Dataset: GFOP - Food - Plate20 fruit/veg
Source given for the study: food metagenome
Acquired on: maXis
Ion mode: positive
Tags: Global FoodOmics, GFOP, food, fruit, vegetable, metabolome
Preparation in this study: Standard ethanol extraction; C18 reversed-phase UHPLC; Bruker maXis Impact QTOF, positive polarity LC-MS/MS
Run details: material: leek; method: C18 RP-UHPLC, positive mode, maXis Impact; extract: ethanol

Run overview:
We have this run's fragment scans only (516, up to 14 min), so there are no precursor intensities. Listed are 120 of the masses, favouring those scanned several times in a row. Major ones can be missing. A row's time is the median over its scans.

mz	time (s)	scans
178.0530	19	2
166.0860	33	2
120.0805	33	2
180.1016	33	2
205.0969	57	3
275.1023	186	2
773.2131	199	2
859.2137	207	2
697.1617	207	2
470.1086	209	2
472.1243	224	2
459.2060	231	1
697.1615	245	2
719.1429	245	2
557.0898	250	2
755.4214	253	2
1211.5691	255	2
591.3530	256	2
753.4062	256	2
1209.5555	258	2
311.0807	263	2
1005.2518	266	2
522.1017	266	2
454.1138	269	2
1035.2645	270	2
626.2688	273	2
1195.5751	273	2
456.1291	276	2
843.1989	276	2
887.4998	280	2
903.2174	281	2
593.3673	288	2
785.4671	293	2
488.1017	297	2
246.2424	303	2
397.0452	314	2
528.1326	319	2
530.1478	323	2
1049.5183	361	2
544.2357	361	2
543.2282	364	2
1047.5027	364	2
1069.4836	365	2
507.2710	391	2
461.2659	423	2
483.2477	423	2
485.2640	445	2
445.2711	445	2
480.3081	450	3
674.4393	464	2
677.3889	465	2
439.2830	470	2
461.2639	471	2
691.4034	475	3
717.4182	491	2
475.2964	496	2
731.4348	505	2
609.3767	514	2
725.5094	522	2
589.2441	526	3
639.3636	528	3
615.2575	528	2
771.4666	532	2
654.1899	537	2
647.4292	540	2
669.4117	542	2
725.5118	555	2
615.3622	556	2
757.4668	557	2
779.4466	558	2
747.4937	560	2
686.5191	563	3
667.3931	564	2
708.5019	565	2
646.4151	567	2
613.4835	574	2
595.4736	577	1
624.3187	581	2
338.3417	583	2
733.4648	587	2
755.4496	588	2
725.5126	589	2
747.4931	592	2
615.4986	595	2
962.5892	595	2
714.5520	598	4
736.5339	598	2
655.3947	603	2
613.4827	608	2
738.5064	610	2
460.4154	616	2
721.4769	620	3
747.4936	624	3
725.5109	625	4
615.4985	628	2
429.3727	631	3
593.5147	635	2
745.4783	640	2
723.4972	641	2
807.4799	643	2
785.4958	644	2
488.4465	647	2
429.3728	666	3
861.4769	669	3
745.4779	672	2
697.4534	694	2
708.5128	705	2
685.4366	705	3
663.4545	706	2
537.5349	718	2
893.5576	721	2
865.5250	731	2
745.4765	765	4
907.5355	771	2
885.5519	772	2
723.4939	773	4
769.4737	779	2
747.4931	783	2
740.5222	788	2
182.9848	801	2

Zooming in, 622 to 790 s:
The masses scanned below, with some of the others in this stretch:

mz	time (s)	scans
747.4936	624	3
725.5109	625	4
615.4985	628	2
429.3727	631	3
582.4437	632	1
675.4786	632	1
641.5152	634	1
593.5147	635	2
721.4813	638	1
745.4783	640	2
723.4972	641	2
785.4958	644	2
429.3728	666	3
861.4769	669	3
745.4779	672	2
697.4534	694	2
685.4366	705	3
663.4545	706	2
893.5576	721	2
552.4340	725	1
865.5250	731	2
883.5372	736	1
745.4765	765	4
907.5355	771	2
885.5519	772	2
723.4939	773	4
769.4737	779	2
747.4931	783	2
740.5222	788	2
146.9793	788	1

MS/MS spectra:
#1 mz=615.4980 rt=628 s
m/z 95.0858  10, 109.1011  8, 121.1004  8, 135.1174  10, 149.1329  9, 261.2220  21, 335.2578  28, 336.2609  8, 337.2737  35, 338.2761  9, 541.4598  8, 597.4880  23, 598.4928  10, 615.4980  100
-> Ion formula C39H67O5+; adduct and structure open. Likely class: Glycerolipids.
Peaks:
  95.0858 = C7H11+
  109.1011 = C8H13+
  121.1004 = C9H13+
  135.1174 = C10H15+
  149.1329 = C11H17+
  261.2220 = C18H29O+
  335.2578 = C21H35O3+
  337.2737 = C21H37O3+
  541.4598 = C36H61O3+ (C3H6O2 lost)
  597.4880 = C39H65O4+ (H2O lost)
  615.4980 = precursor

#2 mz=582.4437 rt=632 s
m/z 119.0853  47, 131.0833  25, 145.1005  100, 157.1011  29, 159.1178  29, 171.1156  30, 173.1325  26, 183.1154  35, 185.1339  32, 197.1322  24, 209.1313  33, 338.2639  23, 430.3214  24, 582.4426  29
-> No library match. Formula: undetermined. Small ions: 173.1325 C13H17+, 157.1011 C12H13+, 145.1005 C11H13+, 119.0853 C9H11+.

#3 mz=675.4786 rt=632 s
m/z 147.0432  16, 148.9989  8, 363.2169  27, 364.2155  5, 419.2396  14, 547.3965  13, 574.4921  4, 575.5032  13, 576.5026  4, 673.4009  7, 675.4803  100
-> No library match. Formula candidates: C38H68NaO8+ 0.36.

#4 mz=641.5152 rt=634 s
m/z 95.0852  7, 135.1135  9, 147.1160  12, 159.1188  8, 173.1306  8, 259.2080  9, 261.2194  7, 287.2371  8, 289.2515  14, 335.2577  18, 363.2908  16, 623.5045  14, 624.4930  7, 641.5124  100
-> Likely formula C41H68O5 ([M+H]+, ion C41H69O5+).
Peaks:
  95.0852 = C7H11+
  147.1160 = C11H15+
  287.2371 = C20H31O+
  289.2515 = C20H33O+
  335.2577 = C21H35O3+
  623.5045 = C41H67O4+ (H2O lost)
  641.5124 = precursor

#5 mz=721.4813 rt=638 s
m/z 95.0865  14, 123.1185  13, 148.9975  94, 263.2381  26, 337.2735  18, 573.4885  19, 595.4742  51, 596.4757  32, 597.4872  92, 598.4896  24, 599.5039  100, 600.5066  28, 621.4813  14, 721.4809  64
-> Ion formula C39H71NaO8P+; adduct and structure open.

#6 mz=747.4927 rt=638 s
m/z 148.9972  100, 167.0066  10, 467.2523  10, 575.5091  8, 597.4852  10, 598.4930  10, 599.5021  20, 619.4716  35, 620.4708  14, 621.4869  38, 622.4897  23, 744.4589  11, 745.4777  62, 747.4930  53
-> [M+Na]+ of C41H73O8P: CCCCCC=CCC=CCCCCCCCC(=O)OCC(COP(=O)(O)OCC)OC(=O)CCCCCCCC=CCC=CCCCCC, or an isomer much like it.
Peaks:
  148.9972 = C2H7NaO4P+
  467.2523 = C23H41NaO6P+
  747.4930 = precursor
Ranked candidates for C41H73O8P [M+Na]+:
  CCCCCC=CCC=CCCCCCCCC(=O)OCC(COP(=O)(O)OCC)OC(=O)CCCCCCCC=CCC=CCCCCC: 0.31
  CCCCCC=CCC=CCC=CCC=CCCCC(=O)OC(COC(=O)CCCCCCCCCCCCCCC)COP(=O)(O)OCC: 0.09
  CCCCC=CCC=CCCCCCCCC(=O)OCC(COP(=O)(O)OCC)OC(=O)CCCCCCCC=CCC=CCCCCCC: 0.03
  not listed: 0.57

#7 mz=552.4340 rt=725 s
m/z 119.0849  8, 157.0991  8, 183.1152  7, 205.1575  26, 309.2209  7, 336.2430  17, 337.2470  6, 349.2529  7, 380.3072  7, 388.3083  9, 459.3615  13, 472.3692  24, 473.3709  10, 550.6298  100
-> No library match. Formula: undetermined. Small ions: 119.0849 C9H11+.

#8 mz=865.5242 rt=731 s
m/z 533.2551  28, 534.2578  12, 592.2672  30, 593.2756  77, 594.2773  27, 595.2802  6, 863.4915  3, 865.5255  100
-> Ion formula probably C55H69N4O5+. Another ion of the same compound would help confirm this.
Peaks:
  592.2672 = C35H36N4O5+•
  593.2756 = C35H37N4O5+
  865.5255 = precursor

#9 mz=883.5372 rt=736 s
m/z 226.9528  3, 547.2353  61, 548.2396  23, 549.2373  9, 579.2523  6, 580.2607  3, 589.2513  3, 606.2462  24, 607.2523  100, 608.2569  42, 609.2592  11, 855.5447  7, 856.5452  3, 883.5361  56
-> Likely formula C55H70N4O6 ([M+H]+, ion C55H71N4O6+).
Peaks:
  579.2523 = C40H35O4+
  606.2462 = C35H34N4O6+•
  607.2523 = C35H35N4O6+
  883.5361 = precursor
Ranked candidates for C55H70N4O6 [M+H]+:
  C=CC1=C(C)C2=NC1=CC1=NC(=C(CC)C1=CO)C=C1N=C3C(=C1C)C(=O)C(C(=O)OC)C3=C1NC(=C2)C(C)C1CCC(=O)OCC=C(C)CCCC(C)CCCC1(C)CCC1C(C)C: 0.08
  C=Cc1c(C)c2cc3nc(c4c5[nH]c(cc6nc(cc1[nH]2)C(C=O)=C6CC)c(C)c5C(=O)C4C(=O)OC)C(CCC(=O)OCC=C(C)CCCC(C)CCCC(C)CCC=C(C)C)C3C (in silico): 0.03
  C=CC1=C(C)C2=NC1=CC1=NC(=CC3=NC4=C(C5=NC(=C2)C(C)C5CCC(=O)OCC=C(C)CCCC(C)CCCC(C)CCC=C(C)C)C(O)(C(=O)OC)C(=O)C4=C3C)C(CC)=C1C (in silico): 0.03
  not listed: 0.86

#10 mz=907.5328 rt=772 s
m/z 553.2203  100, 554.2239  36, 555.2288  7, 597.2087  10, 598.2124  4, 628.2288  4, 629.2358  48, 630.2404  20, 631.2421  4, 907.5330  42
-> Ion formula probably C55H72N4NaO6+.
Peaks:
  597.2087 = C34H30N4NaO5+
  907.5330 = precursor
Ranked candidates for C55H72N4O6 [M+Na]+:
  Pheophytin-b, C=Cc1c(C)c2cc3nc(c4c5[nH]c(cc6nc(cc1[nH]2)C(C=O)=C6CC)c(C)c5C(=O)C4C(=O)OC)C(CCC(=O)OCC=C(C)CCCC(C)CCCC(C)CCCC(C)C)C3C: 0.13
  not listed: 0.87

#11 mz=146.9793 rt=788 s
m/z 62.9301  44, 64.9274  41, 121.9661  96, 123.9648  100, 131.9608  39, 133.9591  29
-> Reads as inorganic or metal-containing ion.

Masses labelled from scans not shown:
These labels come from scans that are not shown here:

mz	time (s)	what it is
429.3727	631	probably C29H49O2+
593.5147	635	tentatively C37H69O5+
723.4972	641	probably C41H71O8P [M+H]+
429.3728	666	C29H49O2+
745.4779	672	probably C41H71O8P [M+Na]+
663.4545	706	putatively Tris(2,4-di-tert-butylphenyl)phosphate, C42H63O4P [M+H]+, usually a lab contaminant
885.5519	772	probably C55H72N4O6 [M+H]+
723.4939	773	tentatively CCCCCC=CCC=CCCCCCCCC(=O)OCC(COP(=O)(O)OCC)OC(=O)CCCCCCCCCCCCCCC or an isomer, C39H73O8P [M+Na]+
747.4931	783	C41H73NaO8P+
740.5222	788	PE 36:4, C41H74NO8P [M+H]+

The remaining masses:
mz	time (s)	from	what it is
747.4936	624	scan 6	CCCCCC=CCC=CCCCCCCCC(=O)OCC(COP(=O)(O)OCC)OC(=O)CCCCCCCC=CCC=CCCCCC or an isomer, C41H73O8P [M+Na]+
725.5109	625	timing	probably [M+H]+ of the molecule that gives 747.4936 (C41H73O8P)
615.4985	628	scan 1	C39H67O5+
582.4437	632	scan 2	unknown
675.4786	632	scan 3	unknown
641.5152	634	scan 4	probably C41H68O5 [M+H]+
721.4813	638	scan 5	probably C39H71NaO8P+
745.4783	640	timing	probably [M+Na]+ of the molecule that gives 723.4972 (C41H71O8P)
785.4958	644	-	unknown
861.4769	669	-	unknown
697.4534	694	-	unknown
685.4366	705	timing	probably [M+Na]+ of the molecule that gives 663.4545 (putatively Tris(2,4-di-tert-butylphenyl)phosphate), usually a lab contaminant
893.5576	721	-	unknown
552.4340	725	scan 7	unknown
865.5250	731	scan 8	tentatively C55H69N4O5+
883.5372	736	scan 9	probably C55H70N4O6 [M+H]+
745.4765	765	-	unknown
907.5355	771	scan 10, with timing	probably [M+Na]+ of the molecule that gives 885.5519 (C55H72N4O6)
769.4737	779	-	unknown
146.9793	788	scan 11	probably an inorganic or metal-containing ion

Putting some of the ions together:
- At 624 s, 2 masses probably come from one molecule, CCCCCC=CCC=CCCCCCCCC(=O)OCC(COP(=O)(O)OCC)OC(=O)CCCCCCCC=CCC=CCCCCC or an isomer (C41H73O8P): 747.4936 [M+Na]+ and 725.5109 [M+H]+.
- At 641 s, 2 masses probably come from one molecule, C41H71O8P: 723.4972 [M+H]+ and 745.4783 [M+Na]+.
- At 706 s, 2 masses probably come from one molecule, putatively Tris(2,4-di-tert-butylphenyl)phosphate (C42H63O4P), usually a lab contaminant: 663.4545 [M+H]+ and 685.4366 [M+Na]+.
- At 772 s, 2 masses probably come from one molecule, C55H72N4O6: 885.5519 [M+H]+ and 907.5355 [M+Na]+.